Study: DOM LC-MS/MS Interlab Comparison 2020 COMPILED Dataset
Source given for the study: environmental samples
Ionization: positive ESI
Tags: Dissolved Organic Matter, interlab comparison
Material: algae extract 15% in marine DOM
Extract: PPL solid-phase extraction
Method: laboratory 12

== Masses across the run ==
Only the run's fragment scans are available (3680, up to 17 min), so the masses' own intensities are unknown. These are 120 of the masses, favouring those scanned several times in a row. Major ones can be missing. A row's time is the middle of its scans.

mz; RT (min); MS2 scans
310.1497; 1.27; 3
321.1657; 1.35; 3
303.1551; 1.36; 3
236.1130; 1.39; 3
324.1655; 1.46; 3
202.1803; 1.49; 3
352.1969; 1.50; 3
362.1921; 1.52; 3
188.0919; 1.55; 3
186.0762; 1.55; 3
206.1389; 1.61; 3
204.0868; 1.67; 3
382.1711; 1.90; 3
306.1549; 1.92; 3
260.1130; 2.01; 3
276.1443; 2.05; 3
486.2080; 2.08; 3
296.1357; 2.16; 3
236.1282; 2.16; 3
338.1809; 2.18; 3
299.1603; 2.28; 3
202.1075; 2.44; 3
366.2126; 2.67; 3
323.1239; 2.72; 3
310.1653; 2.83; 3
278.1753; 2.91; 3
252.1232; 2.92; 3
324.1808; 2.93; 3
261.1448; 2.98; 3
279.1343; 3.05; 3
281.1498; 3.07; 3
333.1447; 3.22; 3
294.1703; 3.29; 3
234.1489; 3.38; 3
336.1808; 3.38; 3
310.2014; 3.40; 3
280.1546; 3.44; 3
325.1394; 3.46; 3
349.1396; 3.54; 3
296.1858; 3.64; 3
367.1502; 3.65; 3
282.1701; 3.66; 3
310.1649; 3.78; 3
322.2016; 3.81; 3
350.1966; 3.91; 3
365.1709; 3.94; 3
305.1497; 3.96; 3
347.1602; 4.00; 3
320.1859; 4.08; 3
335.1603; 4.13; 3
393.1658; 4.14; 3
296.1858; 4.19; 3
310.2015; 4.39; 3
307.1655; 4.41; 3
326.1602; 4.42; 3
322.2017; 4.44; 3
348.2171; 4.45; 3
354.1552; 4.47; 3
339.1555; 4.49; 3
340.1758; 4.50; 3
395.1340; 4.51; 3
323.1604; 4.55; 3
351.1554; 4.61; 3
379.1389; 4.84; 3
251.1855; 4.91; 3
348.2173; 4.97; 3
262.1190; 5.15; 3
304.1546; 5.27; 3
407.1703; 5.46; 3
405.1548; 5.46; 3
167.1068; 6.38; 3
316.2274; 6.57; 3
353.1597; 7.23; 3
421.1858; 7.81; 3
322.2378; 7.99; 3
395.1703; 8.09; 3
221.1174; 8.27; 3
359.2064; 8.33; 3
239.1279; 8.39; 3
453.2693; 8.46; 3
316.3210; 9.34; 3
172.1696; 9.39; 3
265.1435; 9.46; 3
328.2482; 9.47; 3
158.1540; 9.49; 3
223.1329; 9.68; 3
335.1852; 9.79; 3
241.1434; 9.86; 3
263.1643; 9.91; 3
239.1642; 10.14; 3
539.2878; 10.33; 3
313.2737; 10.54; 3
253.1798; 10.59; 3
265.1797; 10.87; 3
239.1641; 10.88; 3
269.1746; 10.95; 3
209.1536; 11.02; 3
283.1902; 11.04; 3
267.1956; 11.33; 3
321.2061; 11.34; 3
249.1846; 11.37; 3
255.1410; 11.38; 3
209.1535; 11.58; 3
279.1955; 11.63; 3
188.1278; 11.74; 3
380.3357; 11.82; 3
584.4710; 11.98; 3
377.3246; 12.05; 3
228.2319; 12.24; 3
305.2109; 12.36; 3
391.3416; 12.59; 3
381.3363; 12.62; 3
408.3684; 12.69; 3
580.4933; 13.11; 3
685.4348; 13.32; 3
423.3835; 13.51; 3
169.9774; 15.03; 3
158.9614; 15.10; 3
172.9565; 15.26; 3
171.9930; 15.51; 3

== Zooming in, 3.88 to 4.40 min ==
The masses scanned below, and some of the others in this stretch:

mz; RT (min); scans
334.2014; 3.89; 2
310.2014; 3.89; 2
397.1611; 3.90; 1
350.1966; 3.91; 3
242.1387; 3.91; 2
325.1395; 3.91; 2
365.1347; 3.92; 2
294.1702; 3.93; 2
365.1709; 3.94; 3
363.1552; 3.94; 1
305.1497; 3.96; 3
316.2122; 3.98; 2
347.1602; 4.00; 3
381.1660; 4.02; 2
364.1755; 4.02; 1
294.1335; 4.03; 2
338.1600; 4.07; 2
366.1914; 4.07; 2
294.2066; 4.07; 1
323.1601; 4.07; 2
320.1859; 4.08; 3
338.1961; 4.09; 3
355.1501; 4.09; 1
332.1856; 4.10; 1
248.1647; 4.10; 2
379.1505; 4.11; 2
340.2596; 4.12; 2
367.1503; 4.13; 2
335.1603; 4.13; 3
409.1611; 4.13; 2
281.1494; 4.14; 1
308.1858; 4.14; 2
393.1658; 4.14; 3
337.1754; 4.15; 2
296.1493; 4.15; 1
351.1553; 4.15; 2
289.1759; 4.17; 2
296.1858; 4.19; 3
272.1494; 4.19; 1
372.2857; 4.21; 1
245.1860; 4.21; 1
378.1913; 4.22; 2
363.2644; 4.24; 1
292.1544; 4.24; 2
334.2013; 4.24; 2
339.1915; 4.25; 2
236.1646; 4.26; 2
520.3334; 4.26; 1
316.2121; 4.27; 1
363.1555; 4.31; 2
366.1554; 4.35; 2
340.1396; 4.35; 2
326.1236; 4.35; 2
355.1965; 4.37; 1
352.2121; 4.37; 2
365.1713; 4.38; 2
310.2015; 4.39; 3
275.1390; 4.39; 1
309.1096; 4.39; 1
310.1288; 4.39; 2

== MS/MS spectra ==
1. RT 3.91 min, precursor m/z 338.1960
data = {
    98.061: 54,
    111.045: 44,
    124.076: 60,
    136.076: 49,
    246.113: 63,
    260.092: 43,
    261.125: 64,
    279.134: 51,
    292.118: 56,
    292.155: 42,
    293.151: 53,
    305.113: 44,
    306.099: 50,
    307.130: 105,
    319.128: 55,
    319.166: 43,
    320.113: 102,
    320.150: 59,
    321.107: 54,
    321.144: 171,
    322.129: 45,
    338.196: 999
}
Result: Ion formula probably C18H28NO5+. A better scan would help confirm this.

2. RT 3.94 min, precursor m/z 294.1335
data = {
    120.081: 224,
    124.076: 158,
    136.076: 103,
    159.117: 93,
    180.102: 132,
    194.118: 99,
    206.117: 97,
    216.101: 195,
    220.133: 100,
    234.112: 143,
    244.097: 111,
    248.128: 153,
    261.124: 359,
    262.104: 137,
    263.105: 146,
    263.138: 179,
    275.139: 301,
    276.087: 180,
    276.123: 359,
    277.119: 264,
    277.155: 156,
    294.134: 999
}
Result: Likely formula C15H19NO5 ([M+H]+, ion C15H20NO5+). (p = 0.84).
Peak assignments: 120.081 C8H10N+; 124.076 C7H10NO+; 136.076 C8H10NO+; 159.117 C12H15+; 180.102 C10H14NO2+; 194.118 C11H16NO2+; 206.117 C12H16NO2+; 220.133 C13H18NO2+; 244.097 C14H14NO3+; 276.123 C15H18NO4+; 294.134 precursor

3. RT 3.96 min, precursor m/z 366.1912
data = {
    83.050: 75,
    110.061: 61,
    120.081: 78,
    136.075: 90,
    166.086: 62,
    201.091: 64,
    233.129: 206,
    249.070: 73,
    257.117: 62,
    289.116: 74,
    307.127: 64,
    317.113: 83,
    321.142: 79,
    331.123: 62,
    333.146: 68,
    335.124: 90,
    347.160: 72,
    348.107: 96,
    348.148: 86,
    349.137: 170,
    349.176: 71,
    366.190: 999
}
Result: Ion formula probably C19H28NO6+.

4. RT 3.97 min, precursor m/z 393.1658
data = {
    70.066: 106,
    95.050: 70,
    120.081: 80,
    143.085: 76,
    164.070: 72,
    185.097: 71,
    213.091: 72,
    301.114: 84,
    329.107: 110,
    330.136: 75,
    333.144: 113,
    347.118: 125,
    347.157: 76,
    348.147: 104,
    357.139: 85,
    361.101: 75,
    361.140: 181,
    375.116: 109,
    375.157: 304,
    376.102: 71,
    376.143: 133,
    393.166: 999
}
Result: Ion formula probably C19H25N2O7+. A better scan would help confirm this. (p = 0.79).
Peak assignments: 70.066 C4H8N+; 95.050 C6H7O+; 120.081 C8H10N+; 143.085 C11H11+; 164.070 C9H10NO2+; 185.097 C13H13O+; 213.091 C14H13O2+; 361.140 C18H21N2O6+; 375.157 C19H23N2O6+; 393.166 precursor

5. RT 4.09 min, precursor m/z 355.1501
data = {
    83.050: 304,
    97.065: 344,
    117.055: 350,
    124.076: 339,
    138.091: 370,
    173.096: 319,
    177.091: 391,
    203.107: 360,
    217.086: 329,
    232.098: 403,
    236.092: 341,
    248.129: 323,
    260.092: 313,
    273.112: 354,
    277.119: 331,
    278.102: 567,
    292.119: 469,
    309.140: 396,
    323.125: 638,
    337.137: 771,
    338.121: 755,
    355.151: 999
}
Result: Ion formula probably C16H23N2O7+. This ion alone may not settle the call. (p = 0.86).
Peak assignments: 83.050 C5H7O+; 97.065 C6H9O+; 117.055 C5H9O3+; 124.076 C7H10NO+; 138.091 C8H12NO+; 173.096 C12H13O+; 177.091 C11H13O2+; 203.107 C13H15O2+; 217.086 C13H13O3+; 232.098 C13H14NO3+; 236.092 C12H14NO4+; 248.129 C14H18NO3+; 260.092 C14H14NO4+; 277.119 C14H17N2O4+; 292.119 C15H18NO5+; 323.125 C15H19N2O6+; 355.151 precursor

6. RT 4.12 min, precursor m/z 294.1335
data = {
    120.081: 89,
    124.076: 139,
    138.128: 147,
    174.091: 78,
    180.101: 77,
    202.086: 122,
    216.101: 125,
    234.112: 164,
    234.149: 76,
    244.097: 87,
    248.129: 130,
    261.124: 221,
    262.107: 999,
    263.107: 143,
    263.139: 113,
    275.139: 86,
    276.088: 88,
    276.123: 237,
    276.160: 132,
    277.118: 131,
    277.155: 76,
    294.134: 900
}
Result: Likely formula C15H19NO5 ([M+H]+, ion C15H20NO5+).

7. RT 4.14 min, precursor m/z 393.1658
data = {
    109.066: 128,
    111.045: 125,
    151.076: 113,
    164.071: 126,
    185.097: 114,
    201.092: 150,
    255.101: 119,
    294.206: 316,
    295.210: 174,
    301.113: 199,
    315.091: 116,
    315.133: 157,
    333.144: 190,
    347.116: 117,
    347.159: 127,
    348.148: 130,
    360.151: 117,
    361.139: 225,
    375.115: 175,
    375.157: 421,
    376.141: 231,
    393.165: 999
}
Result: Ion formula probably C19H25N2O7+. (p = 0.72).
Peak assignments: 109.066 C7H9O+; 111.045 C6H7O2+; 151.076 C9H11O2+; 164.071 C9H10NO2+; 185.097 C13H13O+; 201.092 C13H13O2+; 315.133 C14H21NO7+•; 375.157 C19H23N2O6+; 376.141 C19H22NO7+; 393.165 precursor

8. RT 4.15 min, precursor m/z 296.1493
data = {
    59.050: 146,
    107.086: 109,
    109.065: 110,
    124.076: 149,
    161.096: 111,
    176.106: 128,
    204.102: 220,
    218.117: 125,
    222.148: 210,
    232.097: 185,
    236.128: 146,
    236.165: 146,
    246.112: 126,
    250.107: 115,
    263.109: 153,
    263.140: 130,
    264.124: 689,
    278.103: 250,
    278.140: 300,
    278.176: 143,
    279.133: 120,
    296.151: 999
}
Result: Likely formula C15H21NO5 ([M+H]+, ion C15H22NO5+). (p = 0.96).
Peak assignments: 59.050 C3H7O+; 107.086 C8H11+; 109.065 C7H9O+; 124.076 C7H10NO+; 161.096 C11H13O+; 204.102 C12H14NO2+; 218.117 C13H16NO2+; 232.097 C13H14NO3+; 264.124 C14H18NO4+; 278.140 C15H20NO4+; 296.151 precursor

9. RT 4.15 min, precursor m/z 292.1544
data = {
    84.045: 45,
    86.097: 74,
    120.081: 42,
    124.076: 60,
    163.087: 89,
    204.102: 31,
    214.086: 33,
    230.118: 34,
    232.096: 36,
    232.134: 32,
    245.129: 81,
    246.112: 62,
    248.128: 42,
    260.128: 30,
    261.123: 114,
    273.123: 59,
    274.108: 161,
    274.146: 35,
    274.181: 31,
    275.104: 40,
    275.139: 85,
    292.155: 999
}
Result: Ion formula probably C16H22NO4+. A better scan would help confirm this.

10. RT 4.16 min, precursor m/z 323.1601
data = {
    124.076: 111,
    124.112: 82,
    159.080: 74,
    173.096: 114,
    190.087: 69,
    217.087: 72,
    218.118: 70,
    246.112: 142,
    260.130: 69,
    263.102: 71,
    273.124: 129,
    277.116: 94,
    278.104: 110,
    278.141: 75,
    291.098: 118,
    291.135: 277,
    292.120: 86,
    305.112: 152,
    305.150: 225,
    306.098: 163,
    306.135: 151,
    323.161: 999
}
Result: Composition C16H23N2O5+; not identified further. (p = 1.00).
Peak assignments: 124.076 C7H10NO+; 124.112 C8H14N+; 159.080 C11H11O+; 190.087 C11H12NO2+; 217.087 C13H13O3+; 218.118 C13H16NO2+; 260.130 C15H18NO3+; 273.124 C15H17N2O3+; 278.104 C14H16NO5+; 291.135 C15H19N2O4+; 292.120 C15H18NO5+; 305.150 C16H21N2O4+; 306.135 C16H20NO5+; 323.161 precursor

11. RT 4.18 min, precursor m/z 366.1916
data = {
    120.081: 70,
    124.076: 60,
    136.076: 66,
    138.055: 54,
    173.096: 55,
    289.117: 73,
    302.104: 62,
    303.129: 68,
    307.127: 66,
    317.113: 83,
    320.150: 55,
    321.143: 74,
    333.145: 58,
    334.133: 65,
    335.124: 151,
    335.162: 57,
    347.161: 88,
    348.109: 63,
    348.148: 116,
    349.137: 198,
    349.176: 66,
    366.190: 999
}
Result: Ion formula probably C19H28NO6+. A better scan would help confirm this.

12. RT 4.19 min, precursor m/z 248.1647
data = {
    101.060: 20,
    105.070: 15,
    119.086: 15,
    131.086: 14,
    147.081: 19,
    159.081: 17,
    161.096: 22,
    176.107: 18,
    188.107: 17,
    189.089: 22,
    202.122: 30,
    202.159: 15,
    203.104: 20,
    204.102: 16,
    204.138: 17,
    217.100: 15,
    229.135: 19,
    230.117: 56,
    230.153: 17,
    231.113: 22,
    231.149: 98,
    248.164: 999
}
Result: Composition C15H22NO2+; not identified further.

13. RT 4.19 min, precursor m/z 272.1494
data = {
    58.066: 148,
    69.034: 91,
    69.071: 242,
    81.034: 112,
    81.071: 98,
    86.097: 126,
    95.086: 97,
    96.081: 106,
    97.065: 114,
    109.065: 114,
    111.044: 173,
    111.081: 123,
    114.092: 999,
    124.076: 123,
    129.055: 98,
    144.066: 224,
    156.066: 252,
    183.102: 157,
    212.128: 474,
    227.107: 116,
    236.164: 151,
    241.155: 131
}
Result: Composition C13H22NO5+; not identified further. (p = 0.97).
Peak assignments: 58.066 C3H8N+; 69.034 C4H5O+; 69.071 C5H9+; 81.034 C5H5O+; 81.071 C6H9+; 86.097 C5H12N+; 95.086 C7H11+; 96.081 C6H10N+; 97.065 C6H9O+; 109.065 C7H9O+; 111.044 C6H7O2+; 111.081 C7H11O+; 114.092 C6H12NO+; 124.076 C7H10NO+; 129.055 C6H9O3+; 144.066 C6H10NO3+; 156.066 C7H10NO3+; 183.102 C10H15O3+

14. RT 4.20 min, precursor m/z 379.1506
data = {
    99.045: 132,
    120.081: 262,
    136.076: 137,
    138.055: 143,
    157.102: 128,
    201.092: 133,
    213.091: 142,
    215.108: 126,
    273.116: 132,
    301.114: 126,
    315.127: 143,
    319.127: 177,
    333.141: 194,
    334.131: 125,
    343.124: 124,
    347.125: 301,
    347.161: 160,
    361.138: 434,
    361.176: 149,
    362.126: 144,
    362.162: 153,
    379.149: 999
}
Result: Precursor loses NH3 to 362.126, CH4O to 347.125, CH3NO to 334.131. Fragments with one fitting formula: 157.102 C12H13+, 138.055 C7H8NO2+, 136.076 C8H10NO+, 120.081 C8H10N+, 99.045 C5H7O2+. Often a marker: 136.076 (tyrosine immonium), 120.081 (phenylalanine immonium); isomers are possible. No formula scored well. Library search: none.

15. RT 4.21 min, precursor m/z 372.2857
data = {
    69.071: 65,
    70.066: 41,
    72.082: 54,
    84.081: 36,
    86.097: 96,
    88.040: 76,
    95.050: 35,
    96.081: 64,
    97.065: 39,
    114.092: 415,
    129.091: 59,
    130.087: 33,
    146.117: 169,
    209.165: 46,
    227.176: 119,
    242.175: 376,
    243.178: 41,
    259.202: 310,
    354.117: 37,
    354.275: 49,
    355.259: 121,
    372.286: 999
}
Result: Likely formula C19H37N3O4 ([M+H]+, ion C19H38N3O4+). (p = 0.98).
Peak assignments: 69.071 C5H9+; 70.066 C4H8N+; 72.082 C4H10N+; 84.081 C5H10N+; 86.097 C5H12N+; 88.040 C3H6NO2+; 95.050 C6H7O+; 96.081 C6H10N+; 97.065 C6H9O+; 114.092 C6H12NO+; 129.091 C7H13O2+; 130.087 C6H12NO2+; 146.117 C7H16NO2+; 209.165 C12H21N2O+; 227.176 C12H23N2O2+; 242.175 C13H24NO3+; 259.202 C13H27N2O3+; 354.275 C19H36N3O3+; 355.259 C19H35N2O4+; 372.286 precursor

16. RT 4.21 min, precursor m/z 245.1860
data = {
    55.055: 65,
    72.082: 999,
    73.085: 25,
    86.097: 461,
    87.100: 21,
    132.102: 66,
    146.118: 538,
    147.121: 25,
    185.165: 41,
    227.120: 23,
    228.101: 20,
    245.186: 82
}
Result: Likely formula C12H24N2O3 ([M+H]+, ion C12H25N2O3+). (p = 1.00). Class: Carboxylic acids and derivatives.
Peak assignments: 55.055 C4H7+; 72.082 C4H10N+; 86.097 C5H12N+; 132.102 C6H14NO2+; 146.118 C7H16NO2+; 185.165 C10H21N2O+; 245.186 precursor

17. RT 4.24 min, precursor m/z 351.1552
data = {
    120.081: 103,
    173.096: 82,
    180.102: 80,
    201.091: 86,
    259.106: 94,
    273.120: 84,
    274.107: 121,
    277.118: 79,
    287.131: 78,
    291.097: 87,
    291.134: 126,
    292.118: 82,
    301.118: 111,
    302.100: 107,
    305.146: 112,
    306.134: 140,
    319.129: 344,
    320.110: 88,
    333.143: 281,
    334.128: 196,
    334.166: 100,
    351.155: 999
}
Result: Composition C17H23N2O6+; not identified further. (p = 0.97).
Peak assignments: 120.081 C8H10N+; 173.096 C12H13O+; 180.102 C10H14NO2+; 201.091 C13H13O2+; 259.106 C11H17NO6+•; 291.134 C15H19N2O4+; 292.118 C15H18NO5+; 306.134 C16H20NO5+; 319.129 C16H19N2O5+; 351.155 precursor

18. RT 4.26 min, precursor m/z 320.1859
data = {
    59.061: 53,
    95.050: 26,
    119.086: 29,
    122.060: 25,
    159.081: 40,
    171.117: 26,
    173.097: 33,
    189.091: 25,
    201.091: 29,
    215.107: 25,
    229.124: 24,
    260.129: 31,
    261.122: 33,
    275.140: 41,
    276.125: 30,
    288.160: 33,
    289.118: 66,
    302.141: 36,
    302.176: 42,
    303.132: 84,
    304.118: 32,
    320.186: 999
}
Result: Ion formula probably C18H26NO4+. (p = 0.82).
Peak assignments: 95.050 C6H7O+; 119.086 C9H11+; 159.081 C11H11O+; 171.117 C13H15+; 173.097 C12H13O+; 189.091 C12H13O2+; 201.091 C13H13O2+; 215.107 C14H15O2+; 229.124 C15H17O2+; 260.129 C15H18NO3+; 276.125 C15H18NO4+; 288.160 C17H22NO3+; 302.176 C18H24NO3+; 320.186 precursor

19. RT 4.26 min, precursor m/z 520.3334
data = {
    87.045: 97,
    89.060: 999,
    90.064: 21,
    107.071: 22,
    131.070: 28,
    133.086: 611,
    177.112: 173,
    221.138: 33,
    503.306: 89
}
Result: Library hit: undecaethylene glycol; C22H46O12; [M+NH4]+; OCCOCCOCCOCCOCCOCCOCCOCCOCCOCCOCCO. (Organic oxygen compounds / Organooxygen compounds).
Peak assignments: 87.045 C4H7O2+; 89.060 C4H9O2+; 131.070 C6H11O3+; 177.112 C8H17O4+; 221.138 C10H21O5+; 503.306 C22H47O12+

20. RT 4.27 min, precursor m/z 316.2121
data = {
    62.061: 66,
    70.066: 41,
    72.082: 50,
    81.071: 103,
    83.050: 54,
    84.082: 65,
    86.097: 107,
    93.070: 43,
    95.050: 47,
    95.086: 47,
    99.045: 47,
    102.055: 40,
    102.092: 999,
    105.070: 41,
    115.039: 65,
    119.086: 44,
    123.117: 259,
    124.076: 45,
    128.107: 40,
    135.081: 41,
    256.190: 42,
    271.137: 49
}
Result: Likely formula C16H29NO5 ([M+H]+, ion C16H30NO5+). (p = 0.91). Class: Fatty Acyls.
Ranked candidates for C16H29NO5 [M+H]+: COC(=O)CCC(=O)OCCN1C(C)(C)CC(O)CC1(C)C (0.10); CC1(C)CC(OC(=O)CCCC(=O)O)CC(C)(C)N1CCO (in silico) (0.04); COC(=O)CCC(=O)OC1CC(C)(C)N(CCO)C(C)(C)C1 (in silico) (0.04); not listed (0.82)
Peak assignments: 62.061 C2H8NO+; 70.066 C4H8N+; 72.082 C4H10N+; 81.071 C6H9+; 83.050 C5H7O+; 84.082 C5H10N+; 86.097 C5H12N+; 93.070 C7H9+; 95.050 C6H7O+; 95.086 C7H11+; 99.045 C5H7O2+; 102.092 C5H12NO+; 105.070 C8H9+; 115.039 C5H7O3+; 119.086 C9H11+; 123.117 C9H15+; 124.076 C7H10NO+; 128.107 C7H14NO+; 135.081 C9H11O+

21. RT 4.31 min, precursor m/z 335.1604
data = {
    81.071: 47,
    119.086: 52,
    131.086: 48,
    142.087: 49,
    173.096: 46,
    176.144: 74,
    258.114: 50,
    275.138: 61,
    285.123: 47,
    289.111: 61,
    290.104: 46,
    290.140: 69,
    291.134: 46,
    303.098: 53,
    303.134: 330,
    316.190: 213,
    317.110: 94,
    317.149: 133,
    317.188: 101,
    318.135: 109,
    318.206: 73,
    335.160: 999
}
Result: Ion formula probably C17H23N2O5+. A better scan would help confirm this. (p = 0.88).
Peak assignments: 81.071 C6H9+; 119.086 C9H11+; 131.086 C10H11+; 142.087 C7H12NO2+; 173.096 C12H13O+; 176.144 C12H18N+; 258.114 C15H16NO3+; 290.104 C15H16NO5+; 290.140 C16H20NO4+; 291.134 C15H19N2O4+; 318.135 C17H20NO5+; 335.160 precursor

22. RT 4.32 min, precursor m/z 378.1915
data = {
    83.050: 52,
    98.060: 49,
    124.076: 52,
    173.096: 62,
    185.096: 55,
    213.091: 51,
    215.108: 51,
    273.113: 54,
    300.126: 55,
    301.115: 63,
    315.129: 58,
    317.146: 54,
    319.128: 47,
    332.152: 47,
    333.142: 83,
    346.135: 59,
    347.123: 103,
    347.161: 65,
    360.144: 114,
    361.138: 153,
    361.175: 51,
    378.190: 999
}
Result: Ion formula probably C20H28NO6+.

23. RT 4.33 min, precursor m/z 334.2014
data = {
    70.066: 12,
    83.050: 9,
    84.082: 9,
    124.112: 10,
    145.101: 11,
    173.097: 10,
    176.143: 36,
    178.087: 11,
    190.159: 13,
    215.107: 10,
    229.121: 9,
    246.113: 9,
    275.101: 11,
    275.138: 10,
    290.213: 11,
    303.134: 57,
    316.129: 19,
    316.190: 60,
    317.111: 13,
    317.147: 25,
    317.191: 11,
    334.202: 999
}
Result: Composition C19H28NO4+; not identified further. (p = 0.99).
Peak assignments: 70.066 C4H8N+; 83.050 C5H7O+; 84.082 C5H10N+; 124.112 C8H14N+; 145.101 C11H13+; 173.097 C12H13O+; 176.143 C12H18N+; 178.087 C10H12NO2+; 190.159 C13H20N+; 215.107 C14H15O2+; 246.113 C14H16NO3+; 290.213 C18H28NO2+; 334.202 precursor

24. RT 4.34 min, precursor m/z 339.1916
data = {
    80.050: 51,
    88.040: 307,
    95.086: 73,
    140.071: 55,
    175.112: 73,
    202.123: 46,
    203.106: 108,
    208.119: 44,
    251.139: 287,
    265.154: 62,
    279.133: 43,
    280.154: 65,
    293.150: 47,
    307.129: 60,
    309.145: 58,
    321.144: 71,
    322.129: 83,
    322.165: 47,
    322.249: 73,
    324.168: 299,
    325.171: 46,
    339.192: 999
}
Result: Ion formula probably C17H27N2O5+. A better scan would help confirm this. (p = 0.77).
Peak assignments: 80.050 C5H6N+; 88.040 C3H6NO2+; 95.086 C7H11+; 140.071 C7H10NO2+; 175.112 C12H15O+; 202.123 C13H16NO+; 208.119 C8H18NO5+; 251.139 C13H19N2O3+; 293.150 C15H21N2O4+; 309.145 C15H21N2O5+; 322.165 C17H24NO5+; 324.168 C16H24N2O5+•; 339.192 precursor

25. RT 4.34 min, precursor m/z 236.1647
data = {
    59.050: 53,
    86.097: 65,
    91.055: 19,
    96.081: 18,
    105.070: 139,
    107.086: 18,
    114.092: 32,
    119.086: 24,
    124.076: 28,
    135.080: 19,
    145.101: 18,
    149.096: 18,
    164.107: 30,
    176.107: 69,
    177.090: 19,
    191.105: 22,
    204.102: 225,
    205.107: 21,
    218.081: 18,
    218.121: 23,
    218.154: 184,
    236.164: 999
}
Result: Composition C14H22NO2+; not identified further. (p = 0.99).
Peak assignments: 59.050 C3H7O+; 86.097 C5H12N+; 91.055 C7H7+; 96.081 C6H10N+; 105.070 C8H9+; 107.086 C8H11+; 114.092 C6H12NO+; 119.086 C9H11+; 124.076 C7H10NO+; 135.080 C9H11O+; 145.101 C11H13+; 149.096 C10H13O+; 164.107 C10H14NO+; 176.107 C11H14NO+; 218.154 C14H20NO+; 236.164 precursor

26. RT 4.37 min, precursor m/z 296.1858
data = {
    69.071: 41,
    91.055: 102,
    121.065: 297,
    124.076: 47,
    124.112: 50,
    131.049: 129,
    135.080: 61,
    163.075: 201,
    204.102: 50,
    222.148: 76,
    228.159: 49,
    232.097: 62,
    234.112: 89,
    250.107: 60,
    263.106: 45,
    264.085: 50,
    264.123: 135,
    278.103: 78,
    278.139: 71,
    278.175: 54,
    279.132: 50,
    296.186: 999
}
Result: Likely formula C16H25NO4 ([M+H]+, ion C16H26NO4+). (p = 0.72).
Peak assignments: 69.071 C5H9+; 91.055 C7H7+; 121.065 C8H9O+; 124.076 C7H10NO+; 124.112 C8H14N+; 131.049 C9H7O+; 135.080 C9H11O+; 163.075 C10H11O2+; 234.112 C13H16NO3+; 278.175 C16H24NO3+; 296.186 precursor

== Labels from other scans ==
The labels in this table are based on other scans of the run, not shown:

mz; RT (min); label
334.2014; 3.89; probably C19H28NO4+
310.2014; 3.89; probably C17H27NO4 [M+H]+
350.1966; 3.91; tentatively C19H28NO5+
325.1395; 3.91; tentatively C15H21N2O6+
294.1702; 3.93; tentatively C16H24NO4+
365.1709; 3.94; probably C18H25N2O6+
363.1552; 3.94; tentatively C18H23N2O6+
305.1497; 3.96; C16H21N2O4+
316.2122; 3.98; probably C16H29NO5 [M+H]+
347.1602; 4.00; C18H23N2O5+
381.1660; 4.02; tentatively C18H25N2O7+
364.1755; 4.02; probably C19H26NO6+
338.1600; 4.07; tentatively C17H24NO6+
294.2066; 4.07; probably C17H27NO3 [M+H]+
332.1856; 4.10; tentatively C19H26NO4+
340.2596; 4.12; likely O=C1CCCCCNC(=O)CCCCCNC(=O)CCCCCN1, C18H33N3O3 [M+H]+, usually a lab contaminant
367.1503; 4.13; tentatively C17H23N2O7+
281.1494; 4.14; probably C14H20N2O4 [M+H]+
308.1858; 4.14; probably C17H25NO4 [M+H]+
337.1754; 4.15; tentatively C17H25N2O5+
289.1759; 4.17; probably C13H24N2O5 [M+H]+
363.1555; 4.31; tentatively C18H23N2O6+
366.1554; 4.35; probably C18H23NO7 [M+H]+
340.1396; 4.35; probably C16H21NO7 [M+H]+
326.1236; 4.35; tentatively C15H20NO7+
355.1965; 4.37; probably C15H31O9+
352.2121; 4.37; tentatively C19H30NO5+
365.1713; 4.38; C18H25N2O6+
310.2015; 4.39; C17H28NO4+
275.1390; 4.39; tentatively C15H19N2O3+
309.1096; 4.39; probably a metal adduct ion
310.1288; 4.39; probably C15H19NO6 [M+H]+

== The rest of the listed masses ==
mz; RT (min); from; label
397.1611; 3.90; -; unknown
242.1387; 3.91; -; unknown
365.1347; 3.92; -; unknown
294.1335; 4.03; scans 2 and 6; probably C15H19NO5 [M+H]+
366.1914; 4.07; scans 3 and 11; tentatively C19H28NO6+
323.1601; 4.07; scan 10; C16H23N2O5+
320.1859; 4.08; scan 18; tentatively C18H26NO4+
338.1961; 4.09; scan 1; tentatively C18H28NO5+
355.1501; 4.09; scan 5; tentatively C16H23N2O7+
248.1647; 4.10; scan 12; probably C15H22NO2+
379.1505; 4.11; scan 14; unknown
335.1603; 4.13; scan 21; tentatively C17H23N2O5+
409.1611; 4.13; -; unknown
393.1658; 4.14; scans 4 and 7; tentatively C19H25N2O7+
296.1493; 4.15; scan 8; probably C15H21NO5 [M+H]+
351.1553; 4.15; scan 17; C17H23N2O6+
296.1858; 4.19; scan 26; probably C16H25NO4 [M+H]+
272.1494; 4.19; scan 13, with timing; probably [M+H-NH3]+ of the molecule that gives 289.1759 (C13H24N2O5)
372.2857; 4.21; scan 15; probably C19H37N3O4 [M+H]+
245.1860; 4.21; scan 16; probably C12H24N2O3 [M+H]+
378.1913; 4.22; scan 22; tentatively C20H28NO6+
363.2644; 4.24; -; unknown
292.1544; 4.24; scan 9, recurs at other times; tentatively C16H22NO4+ (perhaps background, or a peak's tail)
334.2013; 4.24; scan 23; C19H28NO4+
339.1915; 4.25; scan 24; tentatively C17H27N2O5+
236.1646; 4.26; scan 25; C14H22NO2+
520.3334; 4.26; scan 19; putatively undecaethylene glycol, C22H46O12 [M+NH4]+, usually a lab contaminant
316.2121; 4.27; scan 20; probably C16H29NO5 [M+H]+

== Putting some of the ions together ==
- At 4.17 min, 2 masses probably come from one molecule, C13H24N2O5: 289.1759 [M+H]+ and 272.1494 [M+H-NH3]+.